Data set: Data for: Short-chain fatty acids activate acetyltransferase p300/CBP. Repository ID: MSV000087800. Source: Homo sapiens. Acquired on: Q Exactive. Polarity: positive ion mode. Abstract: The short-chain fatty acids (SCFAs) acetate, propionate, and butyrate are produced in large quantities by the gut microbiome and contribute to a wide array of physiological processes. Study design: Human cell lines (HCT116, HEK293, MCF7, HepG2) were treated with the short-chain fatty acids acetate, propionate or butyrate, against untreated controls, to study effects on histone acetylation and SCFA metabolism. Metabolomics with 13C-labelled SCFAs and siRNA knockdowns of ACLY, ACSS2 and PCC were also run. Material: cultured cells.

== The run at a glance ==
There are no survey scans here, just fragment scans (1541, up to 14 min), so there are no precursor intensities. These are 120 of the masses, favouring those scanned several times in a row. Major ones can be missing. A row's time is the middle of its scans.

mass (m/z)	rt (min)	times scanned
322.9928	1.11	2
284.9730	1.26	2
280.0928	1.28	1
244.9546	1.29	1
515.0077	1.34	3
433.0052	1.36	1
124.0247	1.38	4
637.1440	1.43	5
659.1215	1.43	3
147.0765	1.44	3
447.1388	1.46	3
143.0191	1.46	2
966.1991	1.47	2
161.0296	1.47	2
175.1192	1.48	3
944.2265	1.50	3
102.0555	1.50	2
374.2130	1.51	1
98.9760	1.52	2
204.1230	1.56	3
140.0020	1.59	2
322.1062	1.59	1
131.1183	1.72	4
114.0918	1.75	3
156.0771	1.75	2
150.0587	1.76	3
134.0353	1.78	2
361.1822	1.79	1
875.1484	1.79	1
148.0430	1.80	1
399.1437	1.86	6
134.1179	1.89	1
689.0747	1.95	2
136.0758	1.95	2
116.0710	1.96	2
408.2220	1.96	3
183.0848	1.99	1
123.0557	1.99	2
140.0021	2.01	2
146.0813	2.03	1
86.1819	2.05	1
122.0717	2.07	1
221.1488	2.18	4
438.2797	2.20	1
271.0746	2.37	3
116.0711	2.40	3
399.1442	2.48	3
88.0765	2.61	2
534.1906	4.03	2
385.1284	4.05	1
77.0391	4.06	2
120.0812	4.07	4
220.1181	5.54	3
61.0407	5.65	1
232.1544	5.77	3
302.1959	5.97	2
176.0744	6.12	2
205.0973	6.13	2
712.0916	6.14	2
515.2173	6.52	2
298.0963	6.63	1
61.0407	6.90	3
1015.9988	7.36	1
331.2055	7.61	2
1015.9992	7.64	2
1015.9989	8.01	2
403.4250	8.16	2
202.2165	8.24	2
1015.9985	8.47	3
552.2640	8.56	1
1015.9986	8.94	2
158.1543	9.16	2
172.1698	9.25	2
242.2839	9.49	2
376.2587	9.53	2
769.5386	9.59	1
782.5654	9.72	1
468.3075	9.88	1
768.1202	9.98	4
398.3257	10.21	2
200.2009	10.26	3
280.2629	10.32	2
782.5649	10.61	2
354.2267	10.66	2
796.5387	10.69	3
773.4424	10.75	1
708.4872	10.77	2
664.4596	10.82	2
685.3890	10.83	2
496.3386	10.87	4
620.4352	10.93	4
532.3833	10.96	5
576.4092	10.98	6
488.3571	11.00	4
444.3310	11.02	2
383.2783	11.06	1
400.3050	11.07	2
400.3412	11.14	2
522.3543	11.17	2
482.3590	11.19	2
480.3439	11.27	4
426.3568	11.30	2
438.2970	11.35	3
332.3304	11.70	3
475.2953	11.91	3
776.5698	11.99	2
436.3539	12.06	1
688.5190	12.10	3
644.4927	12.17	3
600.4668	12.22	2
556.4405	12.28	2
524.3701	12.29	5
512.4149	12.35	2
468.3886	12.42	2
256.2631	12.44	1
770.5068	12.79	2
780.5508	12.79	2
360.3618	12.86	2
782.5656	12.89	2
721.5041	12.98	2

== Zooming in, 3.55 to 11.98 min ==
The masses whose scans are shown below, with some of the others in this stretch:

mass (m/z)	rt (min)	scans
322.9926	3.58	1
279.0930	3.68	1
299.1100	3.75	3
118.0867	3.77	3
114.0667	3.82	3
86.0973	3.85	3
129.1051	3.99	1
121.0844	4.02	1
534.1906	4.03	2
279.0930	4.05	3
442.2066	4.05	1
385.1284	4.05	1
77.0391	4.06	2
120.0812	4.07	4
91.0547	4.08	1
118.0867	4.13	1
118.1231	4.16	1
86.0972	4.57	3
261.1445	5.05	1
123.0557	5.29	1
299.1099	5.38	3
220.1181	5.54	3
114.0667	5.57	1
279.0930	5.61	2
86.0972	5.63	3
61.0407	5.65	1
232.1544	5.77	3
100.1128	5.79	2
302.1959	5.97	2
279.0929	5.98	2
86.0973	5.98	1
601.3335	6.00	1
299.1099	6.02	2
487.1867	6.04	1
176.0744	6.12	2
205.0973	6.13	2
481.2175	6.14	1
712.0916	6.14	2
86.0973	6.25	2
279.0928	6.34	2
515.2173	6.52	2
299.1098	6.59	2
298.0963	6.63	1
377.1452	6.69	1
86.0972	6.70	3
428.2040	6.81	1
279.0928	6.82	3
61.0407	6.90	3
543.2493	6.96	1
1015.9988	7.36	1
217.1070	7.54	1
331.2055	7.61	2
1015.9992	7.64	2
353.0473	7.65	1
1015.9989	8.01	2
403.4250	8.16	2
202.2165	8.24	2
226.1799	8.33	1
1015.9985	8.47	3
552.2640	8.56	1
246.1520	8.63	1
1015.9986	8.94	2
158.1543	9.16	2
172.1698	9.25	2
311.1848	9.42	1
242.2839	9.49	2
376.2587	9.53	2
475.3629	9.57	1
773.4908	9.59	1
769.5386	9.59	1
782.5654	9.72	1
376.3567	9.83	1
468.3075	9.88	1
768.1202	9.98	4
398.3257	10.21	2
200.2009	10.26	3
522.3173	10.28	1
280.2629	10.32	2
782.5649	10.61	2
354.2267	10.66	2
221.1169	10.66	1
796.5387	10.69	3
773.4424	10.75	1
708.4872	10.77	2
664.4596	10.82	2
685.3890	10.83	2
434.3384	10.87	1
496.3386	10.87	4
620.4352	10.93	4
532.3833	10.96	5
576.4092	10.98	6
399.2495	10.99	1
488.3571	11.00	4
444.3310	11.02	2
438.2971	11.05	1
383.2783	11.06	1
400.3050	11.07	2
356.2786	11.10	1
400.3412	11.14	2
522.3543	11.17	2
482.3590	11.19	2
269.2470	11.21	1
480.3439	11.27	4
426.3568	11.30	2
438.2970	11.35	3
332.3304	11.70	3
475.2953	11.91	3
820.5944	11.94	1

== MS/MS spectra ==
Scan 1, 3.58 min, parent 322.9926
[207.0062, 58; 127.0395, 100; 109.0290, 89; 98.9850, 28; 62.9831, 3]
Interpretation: The ion is C6H13O11P2+.
Peak formulas, by exact mass: 98.9850 = H4O4P+ | 109.0290 = C6H5O2+ | 127.0395 = C6H7O3+

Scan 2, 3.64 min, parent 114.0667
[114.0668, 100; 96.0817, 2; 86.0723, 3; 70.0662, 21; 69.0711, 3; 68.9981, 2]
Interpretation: The ion is C4H8N3O+.

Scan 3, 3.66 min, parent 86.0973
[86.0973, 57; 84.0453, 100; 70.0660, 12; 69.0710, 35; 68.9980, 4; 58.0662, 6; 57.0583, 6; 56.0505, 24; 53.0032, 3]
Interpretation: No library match. Formula: undetermined. Precursor loses NH3 to 69.0710. Small ions: 70.0660 C4H8N+, 69.0710 C5H9+, 58.0662 C3H8N+, 56.0505 C3H6N+.

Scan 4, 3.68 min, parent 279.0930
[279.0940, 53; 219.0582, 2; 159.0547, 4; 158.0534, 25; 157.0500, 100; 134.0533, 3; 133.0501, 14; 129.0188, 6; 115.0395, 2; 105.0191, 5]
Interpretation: Best ion formula, uncertain: C18H16OP+. Much of the strong signal is not assigned to this ion.

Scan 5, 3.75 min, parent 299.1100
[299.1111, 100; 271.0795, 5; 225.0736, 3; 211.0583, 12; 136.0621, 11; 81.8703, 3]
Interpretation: Tentatively Triethyl citrate, CCOC(=O)CC(O)(CC(=O)OCC)C(=O)OCC (C12H20O7, [M+Na]+).
Peak formulas, by exact mass: 211.0583 = C8H12NaO5+ (loss of C4H8O2) | 225.0736 = C9H14NaO5+ (loss of C3H6O2) | 271.0795 = C10H16NaO7+ (loss of C2H4) | 299.1111 = C12H20NaO7+ (precursor)
Structure candidates for C12H20O7 [M+Na]+, most likely first: 58% Triethyl citrate, CCOC(=O)CC(O)(CC(=O)OCC)C(=O)OCC | 3% CCCCOC(=O)CC(O)(CC(=O)OCC)C(=O)O (in silico) | 39% none of these

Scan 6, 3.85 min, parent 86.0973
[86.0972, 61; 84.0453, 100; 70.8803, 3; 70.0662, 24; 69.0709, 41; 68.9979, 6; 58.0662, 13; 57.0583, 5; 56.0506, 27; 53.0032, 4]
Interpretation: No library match. Formula: undetermined. Precursor loses NH3 to 69.0709, C2H4 to 58.0662. Small ions: 70.0662 C4H8N+, 69.0709 C5H9+, 58.0662 C3H8N+, 56.0506 C3H6N+. Commonly read as 70.0662 (proline immonium), though other structures fit.

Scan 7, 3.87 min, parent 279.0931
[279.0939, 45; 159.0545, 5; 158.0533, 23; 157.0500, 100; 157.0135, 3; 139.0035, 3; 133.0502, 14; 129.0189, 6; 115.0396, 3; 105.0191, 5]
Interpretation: Best ion formula, uncertain: C18H16OP+. Much of the strong signal is not assigned to this ion.

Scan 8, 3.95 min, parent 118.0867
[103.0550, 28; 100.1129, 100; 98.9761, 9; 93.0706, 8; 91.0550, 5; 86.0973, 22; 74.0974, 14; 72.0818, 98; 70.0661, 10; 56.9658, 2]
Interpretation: The ion is C5H12NO2+.

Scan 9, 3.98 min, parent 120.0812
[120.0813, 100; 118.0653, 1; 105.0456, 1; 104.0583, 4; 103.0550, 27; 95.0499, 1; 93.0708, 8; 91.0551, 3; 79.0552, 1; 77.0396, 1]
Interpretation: Best ion formula, uncertain: C8H10N+. This scan alone may not settle the call.
Peak formulas, by exact mass: 91.0551 = C7H7+ (loss of CH3N) | 93.0708 = C7H9+ (loss of HCN) | 103.0550 = C8H7+ (loss of NH3) | 120.0813 = C8H10N+ (precursor)

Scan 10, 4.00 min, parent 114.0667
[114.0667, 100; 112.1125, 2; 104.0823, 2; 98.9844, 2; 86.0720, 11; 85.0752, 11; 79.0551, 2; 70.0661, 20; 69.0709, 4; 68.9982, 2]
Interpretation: C4H8N3O+; most likely C4H7N3O as [M+H]+. No structure assigned.

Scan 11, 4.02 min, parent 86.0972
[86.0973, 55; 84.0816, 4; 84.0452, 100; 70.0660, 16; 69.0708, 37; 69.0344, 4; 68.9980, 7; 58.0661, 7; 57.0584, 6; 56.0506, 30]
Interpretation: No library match. Formula: undetermined. Precursor loses NH3 to 69.0708. Small ions: 70.0660 C4H8N+, 69.0708 C5H9+, 58.0661 C3H8N+, 56.0506 C3H6N+. Commonly read as 70.0660 (proline immonium), though other structures fit.

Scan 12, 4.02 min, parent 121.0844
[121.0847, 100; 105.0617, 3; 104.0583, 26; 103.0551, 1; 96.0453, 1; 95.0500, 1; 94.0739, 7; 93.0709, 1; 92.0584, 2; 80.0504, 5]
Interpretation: Best ion formula, uncertain: C8H10N+. What was isolated is the M+1 isotope of that ion.

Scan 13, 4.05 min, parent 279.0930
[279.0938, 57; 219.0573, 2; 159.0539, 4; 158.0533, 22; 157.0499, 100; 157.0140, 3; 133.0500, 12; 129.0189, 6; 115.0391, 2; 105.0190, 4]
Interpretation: Best ion formula, uncertain: C18H16OP+. Much of the strong signal is not assigned to this ion.

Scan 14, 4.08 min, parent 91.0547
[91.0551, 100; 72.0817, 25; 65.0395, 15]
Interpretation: Best ion formula, uncertain: C7H7+. Possibly formed in the source.

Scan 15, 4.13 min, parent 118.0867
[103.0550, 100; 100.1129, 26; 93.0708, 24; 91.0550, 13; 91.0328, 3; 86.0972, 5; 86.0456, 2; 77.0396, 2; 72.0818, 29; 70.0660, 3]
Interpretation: The ion is C5H12NO2+. Much of the strong signal is not assigned to this ion.

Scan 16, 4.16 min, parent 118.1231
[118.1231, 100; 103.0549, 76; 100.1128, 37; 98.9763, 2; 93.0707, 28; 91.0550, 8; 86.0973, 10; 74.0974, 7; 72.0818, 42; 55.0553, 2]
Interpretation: C6H16NO+; most likely C6H15NO as [M+H]+. No structure assigned.

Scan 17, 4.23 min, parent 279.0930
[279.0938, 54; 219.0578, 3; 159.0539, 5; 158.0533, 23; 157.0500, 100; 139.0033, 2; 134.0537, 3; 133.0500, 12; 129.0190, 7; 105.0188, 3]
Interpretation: Best ion formula, uncertain: C18H16OP+. Much of the strong signal is not assigned to this ion.

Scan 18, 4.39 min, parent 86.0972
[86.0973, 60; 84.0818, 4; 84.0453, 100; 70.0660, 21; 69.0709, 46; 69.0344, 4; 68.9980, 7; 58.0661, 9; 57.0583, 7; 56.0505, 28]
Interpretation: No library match. Formula: undetermined. Precursor loses NH3 to 69.0709. Small ions: 70.0660 C4H8N+, 69.0709 C5H9+, 58.0661 C3H8N+, 56.0505 C3H6N+. Commonly read as 70.0660 (proline immonium), though other structures fit.

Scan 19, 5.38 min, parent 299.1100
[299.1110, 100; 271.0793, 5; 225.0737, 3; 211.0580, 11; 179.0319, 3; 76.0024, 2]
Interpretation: Tentatively Triethyl citrate, CCOC(=O)CC(O)(CC(=O)OCC)C(=O)OCC (C12H20O7, [M+Na]+).
Peak formulas, by exact mass: 179.0319 = C7H8NaO4+ | 211.0580 = C8H12NaO5+ (loss of C4H8O2) | 225.0737 = C9H14NaO5+ (loss of C3H6O2) | 271.0793 = C10H16NaO7+ (loss of C2H4) | 299.1110 = C12H20NaO7+ (precursor)
Structure candidates for C12H20O7 [M+Na]+, most likely first: 66% Triethyl citrate, CCOC(=O)CC(O)(CC(=O)OCC)C(=O)OCC | 5% diethyl 3-hydroxy-3-(2-methoxyacetyl)pentanedioate, CCOC(=O)CC(O)(CC(=O)OCC)C(=O)COC | 29% none of these

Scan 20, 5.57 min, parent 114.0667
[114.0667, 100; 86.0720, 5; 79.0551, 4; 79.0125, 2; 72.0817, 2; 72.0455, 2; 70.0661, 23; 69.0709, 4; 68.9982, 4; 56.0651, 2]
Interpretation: Best ion formula, uncertain: C4H8N3O+. The call may need more than this one scan.

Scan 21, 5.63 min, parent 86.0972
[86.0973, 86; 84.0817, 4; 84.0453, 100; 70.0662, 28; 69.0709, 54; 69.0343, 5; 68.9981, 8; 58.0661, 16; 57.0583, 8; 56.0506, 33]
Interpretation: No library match. Formula: undetermined. Precursor loses NH3 to 69.0709, C2H4 to 58.0661. Small ions: 70.0662 C4H8N+, 69.0709 C5H9+, 58.0661 C3H8N+, 56.0506 C3H6N+. Commonly read as 70.0662 (proline immonium), though other structures fit.

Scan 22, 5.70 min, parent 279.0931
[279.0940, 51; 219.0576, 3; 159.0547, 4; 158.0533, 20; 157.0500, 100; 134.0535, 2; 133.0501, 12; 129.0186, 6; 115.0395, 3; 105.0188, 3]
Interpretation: Best ion formula, uncertain: C18H16OP+. Much of the strong signal is not assigned to this ion.

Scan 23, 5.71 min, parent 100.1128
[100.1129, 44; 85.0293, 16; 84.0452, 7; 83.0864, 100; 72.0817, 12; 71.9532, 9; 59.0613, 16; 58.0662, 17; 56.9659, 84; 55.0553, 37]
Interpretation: Likely Cyclohexylamine, NC1CCCCC1 (C6H13N, [M+H]+). Likely class: Organonitrogen compounds.
Peak formulas, by exact mass: 55.0553 = C4H7+ (loss of C2H7N) | 58.0662 = C3H8N+ (loss of C3H6) | 72.0817 = C4H10N+ (loss of C2H4) | 83.0864 = C6H11+ (loss of NH3) | 100.1129 = C6H14N+ (precursor)
Structure candidates for C6H13N [M+H]+, most likely first: 80% Cyclohexylamine, NC1CCCCC1 | 20% none of these

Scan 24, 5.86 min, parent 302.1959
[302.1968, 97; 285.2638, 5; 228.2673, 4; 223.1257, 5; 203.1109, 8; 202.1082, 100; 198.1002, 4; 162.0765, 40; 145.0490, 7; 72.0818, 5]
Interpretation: Likely CC1(C)CC(O)CC(C)(C)N1CCOC(=O)CCC(=O)O (C15H27NO5, [M+H]+).
Peak formulas, by exact mass: 72.0818 = C4H10N+ | 162.0765 = C6H12NO4+ | 202.1082 = C9H16NO4+ | 302.1968 = C15H28NO5+ (precursor)
Structure candidates for C15H27NO5 [M+H]+, most likely first: 71% CC1(C)CC(O)CC(C)(C)N1CCOC(=O)CCC(=O)O | 29% none of these

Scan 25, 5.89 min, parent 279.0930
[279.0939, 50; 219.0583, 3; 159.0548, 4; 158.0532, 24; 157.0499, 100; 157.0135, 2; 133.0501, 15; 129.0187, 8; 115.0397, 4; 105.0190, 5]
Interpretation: Best ion formula, uncertain: C18H16OP+. Much of the strong signal is not assigned to this ion.

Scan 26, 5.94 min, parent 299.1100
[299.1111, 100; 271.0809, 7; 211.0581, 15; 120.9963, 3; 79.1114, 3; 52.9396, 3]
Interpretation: Likely Triethyl citrate, CCOC(=O)CC(O)(CC(=O)OCC)C(=O)OCC (C12H20O7, [M+Na]+).
Peak formulas, by exact mass: 211.0581 = C8H12NaO5+ (loss of C4H8O2) | 271.0809 = C10H16NaO7+ (loss of C2H4) | 299.1111 = C12H20NaO7+ (precursor)
Structure candidates for C12H20O7 [M+Na]+, most likely first: 86% Triethyl citrate, CCOC(=O)CC(O)(CC(=O)OCC)C(=O)OCC | 14% none of these

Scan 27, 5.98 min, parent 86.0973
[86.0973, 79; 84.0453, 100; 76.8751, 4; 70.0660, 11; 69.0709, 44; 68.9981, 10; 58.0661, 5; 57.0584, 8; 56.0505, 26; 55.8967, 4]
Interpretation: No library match. Formula: undetermined. Precursor loses NH3 to 69.0709. Small ions: 70.0660 C4H8N+, 69.0709 C5H9+, 58.0661 C3H8N+, 56.0505 C3H6N+.

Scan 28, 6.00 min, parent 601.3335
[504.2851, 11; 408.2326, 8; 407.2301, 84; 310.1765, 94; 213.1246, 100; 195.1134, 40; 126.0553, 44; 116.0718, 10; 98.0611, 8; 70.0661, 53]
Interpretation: Likely O=C(O)C1CCCN1C(=O)C1CCCN1C(=O)C1CCCN1C(=O)C1CCCN1C(=O)C1CCCN1C(=O)C1CCCN1 or a close isomer (C30H44N6O7, [M+H]+).
Peak formulas, by exact mass: 70.0661 = C4H8N+ | 98.0611 = C5H8NO+ | 116.0718 = C5H10NO2+ | 126.0553 = C6H8NO2+ | 195.1134 = C10H15N2O2+ | 213.1246 = C10H17N2O3+ | 310.1765 = C15H24N3O4+ | 407.2301 = C20H31N4O5+ | 504.2851 = C25H38N5O6+ (loss of C5H7NO)

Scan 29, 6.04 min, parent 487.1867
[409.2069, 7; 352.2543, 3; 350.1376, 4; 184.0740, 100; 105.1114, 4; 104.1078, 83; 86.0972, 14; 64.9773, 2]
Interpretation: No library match. Candidate ion formulas, none certain: C28H27N2O6+, score 0.08. Small ions: 104.1078 C5H14NO+, 86.0972 C5H12N+. Commonly read as 104.1078 (choline), though other structures fit.

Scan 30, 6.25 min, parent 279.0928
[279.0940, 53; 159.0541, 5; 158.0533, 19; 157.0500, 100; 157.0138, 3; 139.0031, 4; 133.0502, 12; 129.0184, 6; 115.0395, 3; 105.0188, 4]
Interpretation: Best ion formula, uncertain: C18H16OP+. Much of the strong signal is not assigned to this ion.

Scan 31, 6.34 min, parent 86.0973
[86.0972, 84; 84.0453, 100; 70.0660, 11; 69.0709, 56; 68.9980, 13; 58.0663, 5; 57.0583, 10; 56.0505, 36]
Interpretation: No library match. Formula: undetermined. Precursor loses NH3 to 69.0709. Small ions: 70.0660 C4H8N+, 69.0709 C5H9+, 58.0663 C3H8N+, 56.0505 C3H6N+.

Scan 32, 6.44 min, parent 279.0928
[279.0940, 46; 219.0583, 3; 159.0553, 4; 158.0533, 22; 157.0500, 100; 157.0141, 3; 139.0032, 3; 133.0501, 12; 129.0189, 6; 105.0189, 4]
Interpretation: Best ion formula, uncertain: C18H16OP+. Much of the strong signal is not assigned to this ion.

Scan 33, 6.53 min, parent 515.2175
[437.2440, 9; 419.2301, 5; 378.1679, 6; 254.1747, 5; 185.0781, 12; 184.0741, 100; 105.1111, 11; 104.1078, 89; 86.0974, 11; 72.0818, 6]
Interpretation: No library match. Formula: undetermined. Small ions: 104.1078 C5H14NO+, 86.0974 C5H12N+, 72.0818 C4H10N+. Commonly read as 104.1078 (choline), though other structures fit.

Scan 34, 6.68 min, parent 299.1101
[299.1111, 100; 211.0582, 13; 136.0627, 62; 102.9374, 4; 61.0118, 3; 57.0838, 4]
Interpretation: The ion is C12H20NaO7+. This scan alone may not settle the call.

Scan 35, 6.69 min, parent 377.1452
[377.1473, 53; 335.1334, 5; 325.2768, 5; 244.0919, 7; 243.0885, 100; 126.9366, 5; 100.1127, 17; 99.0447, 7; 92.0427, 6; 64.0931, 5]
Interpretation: Tentatively Riboflavin, Cc1cc2nc3c(=O)[nH]c(=O)nc-3n(CC(O)C(O)C(O)CO)c2cc1C (C17H20N4O6, [M+H]+).
Peak formulas, by exact mass: 99.0447 = C5H7O2+ | 100.1127 = C6H14N+ | 377.1473 = C17H21N4O6+ (precursor)
Structure candidates for C17H20N4O6 [M+H]+, most likely first: 55% Riboflavin, Cc1cc2nc3c(=O)[nH]c(=O)nc-3n(CC(O)C(O)C(O)CO)c2cc1C | 24% Cc1ccc2c(nc3c(=O)[nH]c(=O)nc-3n2CC(O)C(O)C(O)CO)c1C | 6% Cc1ccc2nc3c(=O)[nH]c(=O)nc-3n(CC(O)C(O)C(O)CO)c2c1C | 15% none of these

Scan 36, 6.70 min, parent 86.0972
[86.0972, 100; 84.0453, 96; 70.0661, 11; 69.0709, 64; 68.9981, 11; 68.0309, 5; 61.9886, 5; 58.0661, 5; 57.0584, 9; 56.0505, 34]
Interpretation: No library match. Formula: undetermined. Precursor loses NH3 to 69.0709. Small ions: 70.0661 C4H8N+, 69.0709 C5H9+, 56.0505 C3H6N+.

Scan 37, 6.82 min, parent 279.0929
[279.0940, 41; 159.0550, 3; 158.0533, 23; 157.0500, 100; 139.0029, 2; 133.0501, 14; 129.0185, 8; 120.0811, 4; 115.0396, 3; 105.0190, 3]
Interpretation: Best ion formula, uncertain: C18H16OP+. Much of the strong signal is not assigned to this ion.

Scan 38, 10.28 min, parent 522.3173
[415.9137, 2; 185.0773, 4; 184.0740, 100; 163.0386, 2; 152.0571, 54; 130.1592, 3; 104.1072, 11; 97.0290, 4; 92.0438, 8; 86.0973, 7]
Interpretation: Best ion formula, uncertain: C25H49NO8P+.
Peak formulas, by exact mass: 86.0973 = C5H12N+ | 104.1072 = C5H14NO+ | 152.0571 = C4H10NO5+ | 184.0740 = C5H15NO4P+

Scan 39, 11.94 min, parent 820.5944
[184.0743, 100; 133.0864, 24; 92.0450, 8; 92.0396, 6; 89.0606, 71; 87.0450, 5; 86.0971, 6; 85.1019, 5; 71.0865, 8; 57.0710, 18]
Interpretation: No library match. Formula: undetermined. Small ions: 89.0606 C4H9O2+, 87.0450 C4H7O2+, 86.0971 C5H12N+, 71.0865 C5H11+, 57.0710 C4H9+. Commonly read as 89.0606 (polyethylene glycol unit), though other structures fit.

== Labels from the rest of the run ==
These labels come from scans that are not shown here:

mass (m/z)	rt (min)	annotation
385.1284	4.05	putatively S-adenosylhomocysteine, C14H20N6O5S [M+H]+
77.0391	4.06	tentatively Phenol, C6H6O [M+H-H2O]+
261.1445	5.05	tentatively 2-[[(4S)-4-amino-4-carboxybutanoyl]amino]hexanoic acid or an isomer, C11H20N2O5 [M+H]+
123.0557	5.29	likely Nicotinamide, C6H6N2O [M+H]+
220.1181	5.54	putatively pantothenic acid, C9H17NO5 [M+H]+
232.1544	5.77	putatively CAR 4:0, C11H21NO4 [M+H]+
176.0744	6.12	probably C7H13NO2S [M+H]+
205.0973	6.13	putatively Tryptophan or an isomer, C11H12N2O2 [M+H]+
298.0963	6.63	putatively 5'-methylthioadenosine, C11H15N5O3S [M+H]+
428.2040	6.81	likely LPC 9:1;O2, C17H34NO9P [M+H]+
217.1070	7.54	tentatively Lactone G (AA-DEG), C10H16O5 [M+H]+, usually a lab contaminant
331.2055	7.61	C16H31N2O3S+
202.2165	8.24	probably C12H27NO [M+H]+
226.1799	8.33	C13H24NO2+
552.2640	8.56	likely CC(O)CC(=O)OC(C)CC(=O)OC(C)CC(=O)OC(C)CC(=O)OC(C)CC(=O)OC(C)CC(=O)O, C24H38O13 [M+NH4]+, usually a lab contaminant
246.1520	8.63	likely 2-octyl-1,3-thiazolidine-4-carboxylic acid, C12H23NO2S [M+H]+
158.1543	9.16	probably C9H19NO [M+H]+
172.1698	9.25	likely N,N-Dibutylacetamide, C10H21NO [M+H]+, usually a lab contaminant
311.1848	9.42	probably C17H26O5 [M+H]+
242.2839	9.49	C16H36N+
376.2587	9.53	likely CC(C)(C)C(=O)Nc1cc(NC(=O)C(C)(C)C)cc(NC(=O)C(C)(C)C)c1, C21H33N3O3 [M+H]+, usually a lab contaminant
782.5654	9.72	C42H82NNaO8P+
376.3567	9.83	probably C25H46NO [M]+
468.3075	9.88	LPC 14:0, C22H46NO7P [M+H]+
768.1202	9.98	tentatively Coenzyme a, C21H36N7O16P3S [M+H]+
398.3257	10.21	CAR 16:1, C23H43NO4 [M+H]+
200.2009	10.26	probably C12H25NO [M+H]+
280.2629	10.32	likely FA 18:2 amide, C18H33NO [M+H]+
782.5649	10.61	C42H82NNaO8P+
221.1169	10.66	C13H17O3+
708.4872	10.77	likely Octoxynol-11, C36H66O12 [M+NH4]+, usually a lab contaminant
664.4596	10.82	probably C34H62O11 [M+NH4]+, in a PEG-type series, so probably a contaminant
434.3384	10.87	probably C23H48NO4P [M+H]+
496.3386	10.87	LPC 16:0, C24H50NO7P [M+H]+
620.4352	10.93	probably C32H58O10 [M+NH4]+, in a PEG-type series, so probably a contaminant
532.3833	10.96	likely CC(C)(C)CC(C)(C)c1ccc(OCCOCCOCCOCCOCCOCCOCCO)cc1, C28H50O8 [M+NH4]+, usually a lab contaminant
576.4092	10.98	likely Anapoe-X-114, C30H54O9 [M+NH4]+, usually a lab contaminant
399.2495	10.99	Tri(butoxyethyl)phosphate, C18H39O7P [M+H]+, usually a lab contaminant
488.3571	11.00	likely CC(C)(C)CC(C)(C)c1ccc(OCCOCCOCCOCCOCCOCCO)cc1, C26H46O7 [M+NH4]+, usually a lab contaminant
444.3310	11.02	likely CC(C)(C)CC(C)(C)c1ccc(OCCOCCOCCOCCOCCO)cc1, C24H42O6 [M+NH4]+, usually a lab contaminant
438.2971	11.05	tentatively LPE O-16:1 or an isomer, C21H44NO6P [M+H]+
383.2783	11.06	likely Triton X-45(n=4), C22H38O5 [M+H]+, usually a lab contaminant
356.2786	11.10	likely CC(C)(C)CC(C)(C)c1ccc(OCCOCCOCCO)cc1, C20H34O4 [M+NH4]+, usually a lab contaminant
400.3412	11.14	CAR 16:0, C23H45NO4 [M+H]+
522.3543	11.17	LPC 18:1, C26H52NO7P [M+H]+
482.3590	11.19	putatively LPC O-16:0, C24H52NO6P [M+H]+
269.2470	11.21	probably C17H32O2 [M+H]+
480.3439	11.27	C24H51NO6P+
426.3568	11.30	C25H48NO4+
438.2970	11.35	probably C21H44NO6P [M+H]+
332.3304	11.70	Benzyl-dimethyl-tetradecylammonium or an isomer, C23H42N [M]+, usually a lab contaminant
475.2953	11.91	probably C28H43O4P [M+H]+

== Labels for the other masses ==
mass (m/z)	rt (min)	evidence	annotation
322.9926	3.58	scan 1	C6H13O11P2+
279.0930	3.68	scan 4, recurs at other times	tentatively C18H16OP+ (the spectrum may be mixed) (perhaps background, or a peak's tail)
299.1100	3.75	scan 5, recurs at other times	tentatively Triethyl citrate, C12H20O7 [M+Na]+, usually a lab contaminant (perhaps background, or a peak's tail)
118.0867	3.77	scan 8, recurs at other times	probably C5H12NO2+ (perhaps background, or a peak's tail)
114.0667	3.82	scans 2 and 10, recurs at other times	probably C4H7N3O [M+H]+ (perhaps background, or a peak's tail)
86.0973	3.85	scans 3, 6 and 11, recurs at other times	unknown (perhaps background, or a peak's tail)
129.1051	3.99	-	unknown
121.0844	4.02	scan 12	perhaps an isotope peak of C8H10N+
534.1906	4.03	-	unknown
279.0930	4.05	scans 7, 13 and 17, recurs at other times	tentatively C18H16OP+ (the spectrum may be mixed) (perhaps background, or a peak's tail)
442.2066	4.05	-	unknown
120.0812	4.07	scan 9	tentatively C8H10N+
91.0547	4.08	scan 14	tentatively C7H7+
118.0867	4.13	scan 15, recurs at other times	probably C5H12NO2+ (the spectrum may be mixed) (perhaps background, or a peak's tail)
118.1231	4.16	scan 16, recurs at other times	probably C6H15NO [M+H]+ (perhaps background, or a peak's tail)
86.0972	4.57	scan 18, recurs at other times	unknown (perhaps background, or a peak's tail)
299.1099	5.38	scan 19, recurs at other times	tentatively Triethyl citrate, C12H20O7 [M+Na]+, usually a lab contaminant (perhaps background, or a peak's tail)
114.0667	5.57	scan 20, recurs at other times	tentatively C4H8N3O+ (perhaps background, or a peak's tail)
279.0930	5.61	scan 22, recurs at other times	tentatively C18H16OP+ (the spectrum may be mixed) (perhaps background, or a peak's tail)
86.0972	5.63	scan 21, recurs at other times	unknown (perhaps background, or a peak's tail)
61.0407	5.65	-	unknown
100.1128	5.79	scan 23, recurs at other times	likely Cyclohexylamine, C6H13N [M+H]+, usually a lab contaminant (perhaps background, or a peak's tail)
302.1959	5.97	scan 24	likely CC1(C)CC(O)CC(C)(C)N1CCOC(=O)CCC(=O)O, C15H27NO5 [M+H]+, usually a lab contaminant
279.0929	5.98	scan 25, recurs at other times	tentatively C18H16OP+ (the spectrum may be mixed) (perhaps background, or a peak's tail)
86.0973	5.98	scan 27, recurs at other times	unknown (perhaps background, or a peak's tail)
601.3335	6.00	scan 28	likely O=C(O)C1CCCN1C(=O)C1CCCN1C(=O)C1CCCN1C(=O)C1CCCN1C(=O)C1CCCN1C(=O)C1CCCN1 or an isomer, C30H44N6O7 [M+H]+, usually a lab contaminant
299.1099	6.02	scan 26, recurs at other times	likely Triethyl citrate, C12H20O7 [M+Na]+, usually a lab contaminant (perhaps background, or a peak's tail)
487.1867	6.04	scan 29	unknown
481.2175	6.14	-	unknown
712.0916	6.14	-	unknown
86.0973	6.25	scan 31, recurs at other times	unknown (perhaps background, or a peak's tail)
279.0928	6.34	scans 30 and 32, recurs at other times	tentatively C18H16OP+ (the spectrum may be mixed) (perhaps background, or a peak's tail)
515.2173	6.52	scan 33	unknown
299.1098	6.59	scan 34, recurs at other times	probably C12H20NaO7+ (perhaps background, or a peak's tail)
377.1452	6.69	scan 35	tentatively Riboflavin, C17H20N4O6 [M+H]+
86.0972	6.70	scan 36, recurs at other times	unknown (perhaps background, or a peak's tail)
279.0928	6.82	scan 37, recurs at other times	tentatively C18H16OP+ (the spectrum may be mixed) (perhaps background, or a peak's tail)
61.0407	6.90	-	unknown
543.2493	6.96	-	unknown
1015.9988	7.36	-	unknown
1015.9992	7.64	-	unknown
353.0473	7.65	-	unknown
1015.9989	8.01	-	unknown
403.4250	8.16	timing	probably [2M+H]+ of the molecule that gives 202.2165 (C12H27NO)
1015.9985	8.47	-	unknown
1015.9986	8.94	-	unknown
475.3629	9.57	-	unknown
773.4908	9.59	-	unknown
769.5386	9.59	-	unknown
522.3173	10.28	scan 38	tentatively C25H49NO8P+
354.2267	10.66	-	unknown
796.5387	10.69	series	likely a PEG-type polymer or detergent, one of a series with steps of C2H4O
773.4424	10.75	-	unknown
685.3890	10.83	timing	probably [M+K]+ of the molecule that gives 664.4596 (C34H62O11), in a PEG-type series, so probably a contaminant
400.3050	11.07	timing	probably [M+NH4]+ of the molecule that gives 383.2783 (likely Triton X-45(n=4)), usually a lab contaminant
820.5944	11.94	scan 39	unknown

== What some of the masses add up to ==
- At 8.24 min, 2 masses probably come from one molecule, C12H27NO: 202.2165 [M+H]+ and 403.4250 [2M+H]+.
- At 10.82 min, 2 masses probably come from one molecule, C34H62O11, in a PEG-type series, so probably a contaminant: 664.4596 [M+NH4]+ and 685.3890 [M+K]+.
- At 11.06 min, 2 masses probably come from one molecule, likely Triton X-45(n=4) (C22H38O5), usually a lab contaminant: 383.2783 [M+H]+ and 400.3050 [M+NH4]+.